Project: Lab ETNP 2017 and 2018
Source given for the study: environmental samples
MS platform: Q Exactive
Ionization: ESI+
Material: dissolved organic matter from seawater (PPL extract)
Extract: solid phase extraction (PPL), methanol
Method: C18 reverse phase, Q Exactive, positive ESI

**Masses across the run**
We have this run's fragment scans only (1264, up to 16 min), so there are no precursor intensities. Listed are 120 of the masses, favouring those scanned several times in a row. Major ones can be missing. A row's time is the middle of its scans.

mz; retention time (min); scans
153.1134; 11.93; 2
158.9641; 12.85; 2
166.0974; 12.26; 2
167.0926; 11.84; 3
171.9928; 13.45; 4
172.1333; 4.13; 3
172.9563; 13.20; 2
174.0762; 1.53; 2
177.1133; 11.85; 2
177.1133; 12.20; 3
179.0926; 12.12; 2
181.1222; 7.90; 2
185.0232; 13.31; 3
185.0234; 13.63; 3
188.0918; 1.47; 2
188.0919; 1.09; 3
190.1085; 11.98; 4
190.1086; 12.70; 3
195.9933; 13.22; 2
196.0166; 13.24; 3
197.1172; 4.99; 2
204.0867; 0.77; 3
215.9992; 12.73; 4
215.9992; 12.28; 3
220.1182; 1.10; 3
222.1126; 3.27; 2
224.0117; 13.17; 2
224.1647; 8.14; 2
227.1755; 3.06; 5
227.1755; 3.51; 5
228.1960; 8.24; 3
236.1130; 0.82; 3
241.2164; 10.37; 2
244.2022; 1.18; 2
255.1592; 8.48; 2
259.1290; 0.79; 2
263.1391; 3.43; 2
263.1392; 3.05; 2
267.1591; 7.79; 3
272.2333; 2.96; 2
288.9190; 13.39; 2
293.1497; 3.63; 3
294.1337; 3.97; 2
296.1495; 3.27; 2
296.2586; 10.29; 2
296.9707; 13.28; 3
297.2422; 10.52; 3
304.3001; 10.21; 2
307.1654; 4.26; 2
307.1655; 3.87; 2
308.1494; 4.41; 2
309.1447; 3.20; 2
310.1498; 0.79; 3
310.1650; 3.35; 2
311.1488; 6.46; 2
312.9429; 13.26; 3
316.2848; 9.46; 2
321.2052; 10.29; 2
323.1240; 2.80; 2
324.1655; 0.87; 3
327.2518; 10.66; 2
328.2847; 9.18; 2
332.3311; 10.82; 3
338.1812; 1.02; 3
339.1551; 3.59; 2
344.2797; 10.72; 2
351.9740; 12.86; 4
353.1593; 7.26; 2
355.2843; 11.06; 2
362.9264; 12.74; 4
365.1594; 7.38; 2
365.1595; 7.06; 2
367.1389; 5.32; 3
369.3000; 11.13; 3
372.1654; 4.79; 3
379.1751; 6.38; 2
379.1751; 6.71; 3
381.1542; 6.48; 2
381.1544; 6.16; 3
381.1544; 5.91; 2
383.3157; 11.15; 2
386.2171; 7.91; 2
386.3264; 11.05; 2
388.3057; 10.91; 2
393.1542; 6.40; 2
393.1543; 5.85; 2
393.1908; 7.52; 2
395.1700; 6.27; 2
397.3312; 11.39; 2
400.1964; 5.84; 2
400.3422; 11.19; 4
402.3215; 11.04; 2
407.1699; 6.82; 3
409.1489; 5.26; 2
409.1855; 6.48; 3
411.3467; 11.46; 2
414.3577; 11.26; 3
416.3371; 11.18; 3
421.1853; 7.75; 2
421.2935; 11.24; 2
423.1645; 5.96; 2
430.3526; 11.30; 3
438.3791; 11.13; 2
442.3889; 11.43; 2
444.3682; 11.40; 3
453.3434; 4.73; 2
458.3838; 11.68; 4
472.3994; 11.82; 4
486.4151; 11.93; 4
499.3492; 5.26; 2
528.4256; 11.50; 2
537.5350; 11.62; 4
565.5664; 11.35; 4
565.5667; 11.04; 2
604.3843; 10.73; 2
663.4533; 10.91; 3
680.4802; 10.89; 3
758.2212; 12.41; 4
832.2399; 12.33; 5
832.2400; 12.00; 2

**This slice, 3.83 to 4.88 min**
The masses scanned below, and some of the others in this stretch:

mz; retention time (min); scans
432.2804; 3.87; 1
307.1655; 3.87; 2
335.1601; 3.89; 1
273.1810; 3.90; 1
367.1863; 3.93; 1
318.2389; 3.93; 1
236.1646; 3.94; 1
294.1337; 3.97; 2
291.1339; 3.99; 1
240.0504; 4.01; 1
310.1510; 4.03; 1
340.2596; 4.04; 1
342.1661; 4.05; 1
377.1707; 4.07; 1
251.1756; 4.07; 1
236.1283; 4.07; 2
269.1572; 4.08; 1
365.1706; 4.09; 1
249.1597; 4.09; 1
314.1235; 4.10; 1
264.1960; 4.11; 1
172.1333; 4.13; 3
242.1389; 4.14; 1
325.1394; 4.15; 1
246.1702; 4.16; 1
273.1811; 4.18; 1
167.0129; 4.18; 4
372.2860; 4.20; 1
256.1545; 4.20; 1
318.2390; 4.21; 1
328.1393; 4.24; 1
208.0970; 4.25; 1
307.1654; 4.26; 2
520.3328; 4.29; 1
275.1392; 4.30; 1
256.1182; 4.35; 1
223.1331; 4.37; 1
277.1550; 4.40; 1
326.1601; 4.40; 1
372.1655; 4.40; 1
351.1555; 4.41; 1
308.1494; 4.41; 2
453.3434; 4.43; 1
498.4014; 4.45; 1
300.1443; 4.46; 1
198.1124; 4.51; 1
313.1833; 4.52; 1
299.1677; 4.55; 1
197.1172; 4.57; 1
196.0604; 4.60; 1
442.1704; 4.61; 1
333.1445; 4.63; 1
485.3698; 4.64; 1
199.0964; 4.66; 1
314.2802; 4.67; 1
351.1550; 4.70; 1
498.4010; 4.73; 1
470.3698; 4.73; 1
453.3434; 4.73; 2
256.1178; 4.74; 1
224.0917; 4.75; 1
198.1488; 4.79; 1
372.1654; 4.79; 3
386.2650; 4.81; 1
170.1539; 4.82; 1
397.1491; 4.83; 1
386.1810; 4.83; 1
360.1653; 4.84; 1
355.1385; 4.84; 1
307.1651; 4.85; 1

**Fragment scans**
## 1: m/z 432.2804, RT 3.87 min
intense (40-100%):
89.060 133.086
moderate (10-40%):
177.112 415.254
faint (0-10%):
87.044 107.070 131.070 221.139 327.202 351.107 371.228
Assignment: [M+NH4]+ of C18H38O10, probably Nonaethylene glycol, OCCOCCOCCOCCOCCOCCOCCOCCOCCO. Estimated probability 0.88. Class: Organooxygen compounds.
Structure candidates for C18H38O10 [M+NH4]+, most likely first: Nonaethylene glycol, OCCOCCOCCOCCOCCOCCOCCOCCOCCO: 0.88 | none of these: 0.12
Peak assignments: 87.044 C4H7O2+ | 89.060 C4H9O2+ (piece *CCOCCO) | 133.086 C6H13O3+ (piece *CCOCCOCCO) | 177.112 C8H17O4+ (piece *CCOCCOCCOCCO) | 415.254 C18H39O10+

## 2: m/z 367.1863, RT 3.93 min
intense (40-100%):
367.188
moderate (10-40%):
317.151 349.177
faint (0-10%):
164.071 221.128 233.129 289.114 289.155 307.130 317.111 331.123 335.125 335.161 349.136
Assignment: Ion formula probably C18H27N2O6+. Estimated probability 0.80.
Peak assignments: 164.071 C9H10NO2+ | 221.128 C12H17N2O2+ | 233.129 C13H17N2O2+ | 289.155 C16H21N2O3+ | 307.130 C15H19N2O5+ | 317.151 C17H21N2O4+ | 335.161 C17H23N2O5+ | 349.177 C18H25N2O5+ | 367.188 C18H27N2O6+ precursor

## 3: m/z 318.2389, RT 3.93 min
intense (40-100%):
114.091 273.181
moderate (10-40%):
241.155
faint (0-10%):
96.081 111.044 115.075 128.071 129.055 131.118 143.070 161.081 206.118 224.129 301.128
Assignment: Ion C15H32N3O4+, likely [M+NH4]+ of C15H28N2O4; structure open. Estimated probability 0.75.
Peak assignments: 96.081 C6H10N+ | 111.044 C6H7O2+ | 114.091 C6H12NO+ | 115.075 C6H11O2+ | 241.155 C12H21N2O3+ | 273.181 C13H25N2O4+

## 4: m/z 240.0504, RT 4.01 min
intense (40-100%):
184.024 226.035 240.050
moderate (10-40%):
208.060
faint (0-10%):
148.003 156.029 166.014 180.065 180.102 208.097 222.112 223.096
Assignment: Ion formula probably C10H10NO6+. Estimated probability 0.89.
Structure candidates for C10H9NO6 [M+H]+, most likely first: 2,6-bis(methoxycarbonyl)pyridine-4-carboxylic acid, COC(=O)c1cc(C(=O)O)cc(C(=O)OC)n1: 0.41 | 4,6-bis(methoxycarbonyl)pyridine-2-carboxylic acid, COC(=O)c1cc(C(=O)O)nc(C(=O)OC)c1: 0.05 | none of these: 0.54
Peak assignments: 184.024 C7H6NO5+ | 226.035 C9H8NO6+ | 240.050 C10H10NO6+ precursor

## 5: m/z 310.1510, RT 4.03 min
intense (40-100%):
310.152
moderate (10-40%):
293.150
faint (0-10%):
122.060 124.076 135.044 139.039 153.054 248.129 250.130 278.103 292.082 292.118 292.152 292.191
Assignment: Low-mass fragments fit 124.076 C7H10NO+, 122.060 C7H8NO+.

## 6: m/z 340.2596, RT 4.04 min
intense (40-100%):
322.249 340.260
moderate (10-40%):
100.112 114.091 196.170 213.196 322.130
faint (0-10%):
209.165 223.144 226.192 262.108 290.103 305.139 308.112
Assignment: Ion C18H34N3O3+, likely [M+H]+ of C18H33N3O3; structure open. Estimated probability 0.89.
Structure candidates for C18H33N3O3 [M+H]+, most likely first: O=C1CCCCCNC(=O)CCCCC(=O)NCCCCCCN1 (in silico): 0.17 | O=C1CCCCCNC(=O)CCCCCNC(=O)CCCCCN1: 0.12 | none of these: 0.71
Peak assignments: 100.112 C6H14N+ | 114.091 C6H12NO+ | 196.170 C12H22NO+ | 209.165 C12H21N2O+ | 213.196 C12H25N2O+ | 223.144 C12H19N2O2+ | 226.192 C12H24N3O+ | 322.249 C18H32N3O2+ | 340.260 C18H34N3O3+ precursor

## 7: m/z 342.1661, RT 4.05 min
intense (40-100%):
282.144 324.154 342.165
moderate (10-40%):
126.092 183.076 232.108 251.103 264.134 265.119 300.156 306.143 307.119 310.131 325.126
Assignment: Ion C15H24N3O6+, likely [M+H]+ of C15H23N3O6; structure open. Estimated probability 0.92. Class: Carboxylic acids and derivatives.
Peak assignments: 126.092 C7H12NO+ | 183.076 C8H11N2O3+ | 232.108 C12H14N3O2+ | 251.103 C12H15N2O4+ | 264.134 C13H18N3O3+ | 265.119 C13H17N2O4+ | 282.144 C13H20N3O4+ | 300.156 C13H22N3O5+ | 342.165 C15H24N3O6+ precursor

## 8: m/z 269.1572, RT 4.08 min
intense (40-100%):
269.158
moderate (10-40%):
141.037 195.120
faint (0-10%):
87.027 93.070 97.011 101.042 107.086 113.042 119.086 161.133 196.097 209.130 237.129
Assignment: Ion formula probably C15H25O2S+. Estimated probability 0.84.
Peak assignments: 87.027 C4H7S+ | 93.070 C7H9+ | 97.011 C5H5S+ | 101.042 C5H9S+ | 107.086 C8H11+ | 113.042 C6H9S+ | 119.086 C9H11+ | 141.037 C7H9OS+ | 161.133 C12H17+ | 195.120 C12H19S+ | 269.158 C15H25O2S+ precursor

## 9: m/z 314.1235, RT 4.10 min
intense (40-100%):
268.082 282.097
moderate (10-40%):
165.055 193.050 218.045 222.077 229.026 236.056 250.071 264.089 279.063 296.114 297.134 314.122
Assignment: Ion C14H20NO7+, likely [M+H]+ of C14H19NO7; structure open. Estimated probability 0.84.
Structure candidates for C14H19NO7 [M+H]+, most likely first: CCOC(=O)C1=C(C)NC(CO)=C(C(=O)OCC)C1C(=O)O (in silico): 0.11 | none of these: 0.89
Peak assignments: 165.055 C9H9O3+ | 193.050 C10H9O4+ | 218.045 C11H8NO4+ | 222.077 C11H12NO4+ | 236.056 C11H10NO5+ | 250.071 C12H12NO5+ | 268.082 C12H14NO6+ | 282.097 C13H16NO6+ | 296.114 C14H18NO6+ | 314.122 C14H20NO7+ precursor

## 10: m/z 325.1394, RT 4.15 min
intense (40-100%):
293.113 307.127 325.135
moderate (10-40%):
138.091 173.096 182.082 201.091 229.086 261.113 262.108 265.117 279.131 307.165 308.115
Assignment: Losses from the precursor: CH4O to 293.113. Low-mass fragments fit 138.091 C8H12NO+.

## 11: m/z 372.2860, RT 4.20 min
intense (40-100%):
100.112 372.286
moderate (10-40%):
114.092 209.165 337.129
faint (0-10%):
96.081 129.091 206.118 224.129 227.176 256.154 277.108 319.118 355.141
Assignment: Ion formula probably C19H38N3O4+. Estimated probability 0.64.
Peak assignments: 96.081 C6H10N+ | 100.112 C6H14N+ | 114.092 C6H12NO+ | 129.091 C7H13O2+ | 209.165 C12H21N2O+ | 227.176 C12H23N2O2+ | 256.154 C13H22NO4+ | 372.286 C19H38N3O4+ precursor

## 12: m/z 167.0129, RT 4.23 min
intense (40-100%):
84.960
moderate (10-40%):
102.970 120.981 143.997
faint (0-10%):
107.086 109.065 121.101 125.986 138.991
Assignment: Likely calcium adduct ion: CaC5H7N2O2+. Estimated probability 0.54.

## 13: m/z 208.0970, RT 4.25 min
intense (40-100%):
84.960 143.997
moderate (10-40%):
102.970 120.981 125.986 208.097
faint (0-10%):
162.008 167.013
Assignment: Likely calcium adduct ion: CaC5H18N3O3+. Estimated probability 0.67.

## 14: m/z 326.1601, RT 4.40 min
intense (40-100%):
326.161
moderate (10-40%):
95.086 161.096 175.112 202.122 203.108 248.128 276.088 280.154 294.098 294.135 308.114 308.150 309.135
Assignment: Ion C16H24NO6+, likely [M+H]+ of C16H23NO6; structure open. Estimated probability 0.89.
Peak assignments: 95.086 C7H11+ | 161.096 C11H13O+ | 175.112 C12H15O+ | 202.122 C13H16NO+ | 203.108 C13H15O2+ | 248.128 C14H18NO3+ | 280.154 C15H22NO4+ | 294.135 C15H20NO5+ | 308.150 C16H22NO5+ | 326.161 C16H24NO6+ precursor

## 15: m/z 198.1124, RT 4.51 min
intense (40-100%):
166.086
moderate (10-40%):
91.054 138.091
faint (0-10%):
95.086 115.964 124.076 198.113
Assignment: Ion formula C10H16NO3+; adduct and structure open. Estimated probability 1.00.
Peak assignments: 91.054 C7H7+ | 95.086 C7H11+ | 138.091 C8H12NO+ | 166.086 C9H12NO2+ | 198.113 C10H16NO3+ precursor

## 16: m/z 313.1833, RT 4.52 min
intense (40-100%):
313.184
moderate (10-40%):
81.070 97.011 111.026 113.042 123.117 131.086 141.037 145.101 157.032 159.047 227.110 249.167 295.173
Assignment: Ion formula probably C17H29O3S+. Estimated probability 0.85.
Peak assignments: 81.070 C6H9+ | 97.011 C5H5S+ | 111.026 C6H7S+ | 113.042 C6H9S+ | 123.117 C9H15+ | 131.086 C10H11+ | 141.037 C7H9OS+ | 145.101 C11H13+ | 157.032 C7H9O2S+ | 159.047 C7H11O2S+ | 227.110 C12H19O2S+ | 249.167 C16H25S+ | 295.173 C17H27O2S+ | 313.184 C17H29O3S+ precursor

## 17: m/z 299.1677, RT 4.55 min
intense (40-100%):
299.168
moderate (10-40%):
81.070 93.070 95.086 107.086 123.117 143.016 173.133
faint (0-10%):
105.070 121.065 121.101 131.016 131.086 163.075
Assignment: Ion formula probably C16H27O3S+. Estimated probability 0.75.
Peak assignments: 81.070 C6H9+ | 93.070 C7H9+ | 95.086 C7H11+ | 105.070 C8H9+ | 107.086 C8H11+ | 121.065 C8H9O+ | 121.101 C9H13+ | 123.117 C9H15+ | 131.016 C5H7O2S+ | 131.086 C10H11+ | 143.016 C6H7O2S+ | 163.075 C10H11O2+ | 173.133 C13H17+ | 299.168 C16H27O3S+ precursor

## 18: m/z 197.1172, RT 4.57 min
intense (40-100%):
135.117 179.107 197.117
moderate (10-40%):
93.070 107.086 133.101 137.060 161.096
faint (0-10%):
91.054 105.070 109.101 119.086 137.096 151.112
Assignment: [M+H]+, C11H16O3, CC1(C)CC(O)CC2(C)OC(=O)C=C12, Loliolide [level 2] Stereochemistry is not determined.
Peak assignments: 91.054 C7H7+ | 93.070 C7H9+ | 105.070 C8H9+ | 107.086 C8H11+ | 109.101 C8H13+ | 119.086 C9H11+ | 133.101 C10H13+ | 135.117 C10H15+ | 137.060 C8H9O2+ | 137.096 C9H13O+ | 151.112 C10H15O+ | 161.096 C11H13O+ | 179.107 C11H15O2+ | 197.117 C11H17O3+ precursor

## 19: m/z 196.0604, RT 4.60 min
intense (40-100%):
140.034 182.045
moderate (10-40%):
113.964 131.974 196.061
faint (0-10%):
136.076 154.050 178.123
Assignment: Ion C9H10NO4+, likely [M+H]+ of C9H9NO4; structure open. Estimated probability 0.97. Class: Pyridines and derivatives.
Structure candidates for C9H9NO4 [M+H]+, most likely first: COC(=O)c1cccc(C(=O)OC)n1: 0.37 | none of these: 0.63
Peak assignments: 140.034 C6H6NO3+ | 182.045 C8H8NO4+ | 196.061 C9H10NO4+ precursor

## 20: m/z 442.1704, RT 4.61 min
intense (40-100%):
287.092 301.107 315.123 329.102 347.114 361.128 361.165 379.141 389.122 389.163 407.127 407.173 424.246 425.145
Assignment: Ion formula probably C20H28NO10+. Estimated probability 0.60.
Peak assignments: 301.107 C17H17O5+ | 315.123 C18H19O5+ | 329.102 C18H17O6+ | 347.114 C18H19O7+ | 361.128 C19H21O7+ | 389.122 C20H21O8+ | 425.145 C20H25O10+

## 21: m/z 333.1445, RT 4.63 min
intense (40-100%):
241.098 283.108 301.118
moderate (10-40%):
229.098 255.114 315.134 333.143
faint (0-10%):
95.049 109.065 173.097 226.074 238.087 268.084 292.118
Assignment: Ion C17H21N2O5+, likely [M+H]+ of C17H20N2O5; structure open. Estimated probability 0.89.
Peak assignments: 229.098 C13H13N2O2+ | 241.098 C14H13N2O2+ | 255.114 C15H15N2O2+ | 283.108 C16H15N2O3+ | 301.118 C16H17N2O4+ | 315.134 C17H19N2O4+ | 333.143 C17H21N2O5+ precursor

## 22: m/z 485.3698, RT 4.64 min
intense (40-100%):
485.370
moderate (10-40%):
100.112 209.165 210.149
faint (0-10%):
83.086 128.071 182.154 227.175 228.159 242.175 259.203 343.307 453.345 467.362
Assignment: Ion C25H49N4O5+, likely [M+H]+ of C25H48N4O5; structure open. Estimated probability 0.99.
Peak assignments: 83.086 C6H11+ | 100.112 C6H14N+ | 128.071 C6H10NO2+ | 182.154 C11H20NO+ | 209.165 C12H21N2O+ | 210.149 C12H20NO2+ | 227.175 C12H23N2O2+ | 228.159 C12H22NO3+ | 242.175 C13H24NO3+ | 259.203 C13H27N2O3+ | 343.307 C18H39N4O2+ | 453.345 C24H45N4O4+ | 485.370 C25H49N4O5+ precursor

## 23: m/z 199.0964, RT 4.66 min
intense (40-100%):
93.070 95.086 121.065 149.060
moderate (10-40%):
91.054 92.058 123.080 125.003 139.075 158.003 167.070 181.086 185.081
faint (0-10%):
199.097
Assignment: Ion C10H15O4+, likely [M+H]+ of C10H14O4; structure open. Estimated probability 0.90.
Peak assignments: 91.054 C7H7+ | 93.070 C7H9+ | 95.086 C7H11+ | 121.065 C8H9O+ | 123.080 C8H11O+ | 139.075 C8H11O2+ | 149.060 C9H9O2+ | 167.070 C9H11O3+ | 181.086 C10H13O3+ | 185.081 C9H13O4+ | 199.097 C10H15O4+ precursor

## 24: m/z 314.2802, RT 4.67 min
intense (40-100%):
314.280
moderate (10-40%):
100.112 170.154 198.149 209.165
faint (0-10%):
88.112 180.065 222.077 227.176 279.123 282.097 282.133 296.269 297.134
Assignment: Ion C17H36N3O2+, likely [M+H]+ of C17H35N3O2; structure open. This scan alone may not settle the call. Estimated probability 0.81.
Structure candidates for C17H35N3O2 [M+H]+, most likely first: CCCCCNC(=O)CCCCC(=O)NCCCCCCN (in silico): 0.13 | none of these: 0.87
Peak assignments: 88.112 C5H14N+ | 100.112 C6H14N+ | 170.154 C10H20NO+ | 198.149 C11H20NO2+ | 227.176 C12H23N2O2+ | 296.269 C17H34N3O+ | 314.280 C17H36N3O2+ precursor

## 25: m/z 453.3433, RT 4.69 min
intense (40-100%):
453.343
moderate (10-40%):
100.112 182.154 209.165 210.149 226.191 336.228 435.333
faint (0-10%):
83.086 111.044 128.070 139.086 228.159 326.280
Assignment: Ion formula C24H45N4O4+; adduct and structure open. Estimated probability 1.00. Class: Lactams.
Peak assignments: 83.086 C6H11+ | 100.112 C6H14N+ | 111.044 C6H7O2+ | 128.070 C6H10NO2+ | 139.086 C7H11N2O+ | 182.154 C11H20NO+ | 209.165 C12H21N2O+ | 210.149 C12H20NO2+ | 226.191 C12H24N3O+ | 228.159 C12H22NO3+ | 326.280 C18H36N3O2+ | 336.228 C18H30N3O3+ | 435.333 C24H43N4O3+ | 453.343 C24H45N4O4+ precursor

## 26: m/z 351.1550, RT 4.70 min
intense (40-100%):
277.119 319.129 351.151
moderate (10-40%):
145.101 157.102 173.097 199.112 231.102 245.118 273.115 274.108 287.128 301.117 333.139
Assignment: Ranked ion formulas (unconfirmed): C17H23N2O6+ 0.79. Under C17H23N2O6+: peaks explained: 319.129 C16H19N2O5+, 277.119 C14H17N2O4+, 274.108 C15H16NO4+, 245.118 C15H17O3+, 231.102 C14H15O3+, 199.112 C14H15O+, 173.097 C12H13O+, 157.102 C12H13+, 145.101 C11H13+. Losses from the precursor: CH4O to 319.129.

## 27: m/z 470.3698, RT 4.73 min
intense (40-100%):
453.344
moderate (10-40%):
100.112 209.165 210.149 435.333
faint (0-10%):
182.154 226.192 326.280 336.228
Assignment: [M+NH4]+ of C24H44N4O4; best candidate, uncertain: O=C1CCCCC(=O)NCCCCCCNC(=O)CCCCC(=O)NCCCCCCN1. Estimated probability 0.68.
Structure candidates for C24H44N4O4 [M+NH4]+, most likely first: O=C1CCCCC(=O)NCCCCCCNC(=O)CCCCC(=O)NCCCCCCN1: 0.68 | none of these: 0.32
Peak assignments: 100.112 C6H14N+ | 182.154 C11H20NO+ | 209.165 C12H21N2O+ | 210.149 C12H20NO2+ | 226.192 C12H24N3O+ | 435.333 C24H43N4O3+ | 453.344 C24H45N4O4+

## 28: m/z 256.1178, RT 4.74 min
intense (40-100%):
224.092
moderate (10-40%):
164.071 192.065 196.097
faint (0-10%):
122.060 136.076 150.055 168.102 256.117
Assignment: Ion formula C12H18NO5+; adduct and structure open. Estimated probability 1.00.
Peak assignments: 136.076 C8H10NO+ | 164.071 C9H10NO2+ | 192.065 C10H10NO3+ | 196.097 C10H14NO3+ | 224.092 C11H14NO4+ | 256.117 C12H18NO5+ precursor

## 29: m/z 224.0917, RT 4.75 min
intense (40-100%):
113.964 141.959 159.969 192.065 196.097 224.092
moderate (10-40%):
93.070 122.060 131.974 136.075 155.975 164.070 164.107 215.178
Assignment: Ion formula probably C11H14NO4+.

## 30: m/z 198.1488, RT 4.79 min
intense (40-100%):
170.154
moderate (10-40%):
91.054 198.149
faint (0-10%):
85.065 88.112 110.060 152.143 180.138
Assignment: Ion formula C11H20NO2+; adduct and structure open. Estimated probability 1.00.
Peak assignments: 85.065 C5H9O+ | 88.112 C5H14N+ | 91.054 C7H7+ | 152.143 C10H18N+ | 170.154 C10H20NO+ | 198.149 C11H20NO2+ precursor

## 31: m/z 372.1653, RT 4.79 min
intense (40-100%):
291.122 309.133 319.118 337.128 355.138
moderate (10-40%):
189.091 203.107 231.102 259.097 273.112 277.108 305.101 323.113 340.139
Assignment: Ion formula C17H26NO8+; adduct and structure open. Estimated probability 1.00.
Peak assignments: 189.091 C12H13O2+ | 203.107 C13H15O2+ | 231.102 C14H15O3+ | 259.097 C15H15O4+ | 273.112 C16H17O4+ | 277.108 C15H17O5+ | 291.122 C16H19O5+ | 305.101 C16H17O6+ | 309.133 C16H21O6+ | 319.118 C17H19O6+ | 323.113 C16H19O7+ | 337.128 C17H21O7+ | 340.139 C16H22NO7+ | 355.138 C17H23O8+

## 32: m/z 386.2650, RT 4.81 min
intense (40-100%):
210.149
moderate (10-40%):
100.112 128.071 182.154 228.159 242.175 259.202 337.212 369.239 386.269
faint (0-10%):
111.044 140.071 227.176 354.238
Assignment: Ion C19H36N3O5+, likely [M+H]+ of C19H35N3O5; structure open. Estimated probability 0.92.
Peak assignments: 100.112 C6H14N+ | 111.044 C6H7O2+ | 128.071 C6H10NO2+ | 140.071 C7H10NO2+ | 182.154 C11H20NO+ | 210.149 C12H20NO2+ | 227.176 C12H23N2O2+ | 228.159 C12H22NO3+ | 242.175 C13H24NO3+ | 259.202 C13H27N2O3+ | 337.212 C18H29N2O4+ | 354.238 C18H32N3O4+ | 369.239 C19H33N2O5+ | 386.269 C19H36N3O5+ precursor

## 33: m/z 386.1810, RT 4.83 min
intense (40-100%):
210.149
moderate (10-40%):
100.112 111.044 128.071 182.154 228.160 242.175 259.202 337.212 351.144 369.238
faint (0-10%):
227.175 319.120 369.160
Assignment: Ion formula C18H28NO8+; adduct and structure open. Estimated probability 0.99.
Peak assignments: 111.044 C6H7O2+ | 182.154 C11H20NO+ | 210.149 C12H20NO2+ | 228.160 C12H22NO3+ | 242.175 C13H24NO3+ | 351.144 C18H23O7+

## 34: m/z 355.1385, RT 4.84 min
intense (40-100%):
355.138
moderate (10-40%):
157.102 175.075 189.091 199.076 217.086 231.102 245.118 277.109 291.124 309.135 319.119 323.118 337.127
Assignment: Ion formula C17H23O8+; adduct and structure open. Estimated probability 1.00.
Peak assignments: 157.102 C12H13+ | 175.075 C11H11O2+ | 189.091 C12H13O2+ | 217.086 C13H13O3+ | 231.102 C14H15O3+ | 245.118 C15H17O3+ | 291.124 C16H19O5+ | 309.135 C16H21O6+ | 319.119 C17H19O6+ | 337.127 C17H21O7+ | 355.138 C17H23O8+ precursor

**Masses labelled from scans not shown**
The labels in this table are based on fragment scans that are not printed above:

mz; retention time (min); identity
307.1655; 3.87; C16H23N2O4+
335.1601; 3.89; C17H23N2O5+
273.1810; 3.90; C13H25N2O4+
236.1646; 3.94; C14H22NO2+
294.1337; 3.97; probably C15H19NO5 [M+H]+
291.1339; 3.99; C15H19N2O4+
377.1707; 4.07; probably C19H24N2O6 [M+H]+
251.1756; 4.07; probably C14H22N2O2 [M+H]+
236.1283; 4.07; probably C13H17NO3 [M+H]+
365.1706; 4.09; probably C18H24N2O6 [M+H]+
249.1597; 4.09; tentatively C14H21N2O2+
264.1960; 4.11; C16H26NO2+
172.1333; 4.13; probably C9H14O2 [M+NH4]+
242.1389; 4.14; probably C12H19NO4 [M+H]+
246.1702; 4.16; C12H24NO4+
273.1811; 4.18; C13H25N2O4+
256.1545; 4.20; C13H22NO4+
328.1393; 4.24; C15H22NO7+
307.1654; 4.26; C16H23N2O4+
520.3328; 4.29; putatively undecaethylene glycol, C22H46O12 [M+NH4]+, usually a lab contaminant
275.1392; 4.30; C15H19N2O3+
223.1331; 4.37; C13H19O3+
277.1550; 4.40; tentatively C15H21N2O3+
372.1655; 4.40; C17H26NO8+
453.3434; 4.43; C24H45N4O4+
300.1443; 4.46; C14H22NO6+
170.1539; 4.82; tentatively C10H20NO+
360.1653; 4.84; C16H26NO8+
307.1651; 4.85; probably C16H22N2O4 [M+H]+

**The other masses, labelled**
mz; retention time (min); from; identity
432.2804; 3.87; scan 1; likely Nonaethylene glycol, C18H38O10 [M+NH4]+, usually a lab contaminant
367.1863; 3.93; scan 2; tentatively C18H27N2O6+
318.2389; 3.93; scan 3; probably C15H28N2O4 [M+NH4]+
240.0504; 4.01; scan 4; tentatively C10H10NO6+
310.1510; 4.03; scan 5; unassigned
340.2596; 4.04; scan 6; probably C18H33N3O3 [M+H]+
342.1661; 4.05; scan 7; probably C15H23N3O6 [M+H]+
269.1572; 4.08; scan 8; tentatively C15H25O2S+
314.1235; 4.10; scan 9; probably C14H19NO7 [M+H]+
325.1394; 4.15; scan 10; unassigned
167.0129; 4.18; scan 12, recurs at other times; probably a calcium adduct ion (perhaps background, or a peak's tail)
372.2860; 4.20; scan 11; tentatively C19H38N3O4+
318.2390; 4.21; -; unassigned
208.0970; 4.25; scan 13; probably a calcium adduct ion
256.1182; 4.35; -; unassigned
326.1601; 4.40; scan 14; probably C16H23NO6 [M+H]+
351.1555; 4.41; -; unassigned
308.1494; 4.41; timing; probably [M+H-H2O]+ of the molecule that gives 326.1601 (C16H23NO6)
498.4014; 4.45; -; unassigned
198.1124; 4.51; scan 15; C10H16NO3+
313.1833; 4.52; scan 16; tentatively C17H29O3S+
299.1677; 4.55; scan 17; tentatively C16H27O3S+
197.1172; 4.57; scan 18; putatively Loliolide, C11H16O3 [M+H]+
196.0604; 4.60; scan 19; probably C9H9NO4 [M+H]+
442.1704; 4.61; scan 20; tentatively C20H28NO10+
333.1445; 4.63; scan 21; probably C17H20N2O5 [M+H]+
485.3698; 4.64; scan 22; probably C25H48N4O5 [M+H]+
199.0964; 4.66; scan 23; probably C10H14O4 [M+H]+
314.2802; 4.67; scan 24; probably C17H35N3O2 [M+H]+
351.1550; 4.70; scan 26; unassigned
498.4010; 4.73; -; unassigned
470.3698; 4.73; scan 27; tentatively O=C1CCCCC(=O)NCCCCCCNC(=O)CCCCC(=O)NCCCCCCN1, C24H44N4O4 [M+NH4]+, usually a lab contaminant
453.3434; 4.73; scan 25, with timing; probably [M+H]+ of the molecule that gives 470.3698 (tentatively O=C1CCCCC(=O)NCCCCCCNC(=O)CCCCC(=O)NCCCCCCN1), usually a lab contaminant
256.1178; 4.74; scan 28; C12H18NO5+
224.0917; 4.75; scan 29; tentatively C11H14NO4+
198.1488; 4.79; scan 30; C11H20NO2+
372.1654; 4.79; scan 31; C17H26NO8+
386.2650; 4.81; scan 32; probably C19H35N3O5 [M+H]+
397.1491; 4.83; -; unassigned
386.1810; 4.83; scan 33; C18H28NO8+
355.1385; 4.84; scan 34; C17H23O8+

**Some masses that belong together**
- At 4.40 min, 2 masses probably come from one molecule, C16H23NO6: 326.1601 [M+H]+ and 308.1494 [M+H-H2O]+.
- At 4.73 min, 2 masses probably come from one molecule, tentatively O=C1CCCCC(=O)NCCCCCCNC(=O)CCCCC(=O)NCCCCCCN1 (C24H44N4O4), usually a lab contaminant: 470.3698 [M+NH4]+ and 453.3434 [M+H]+.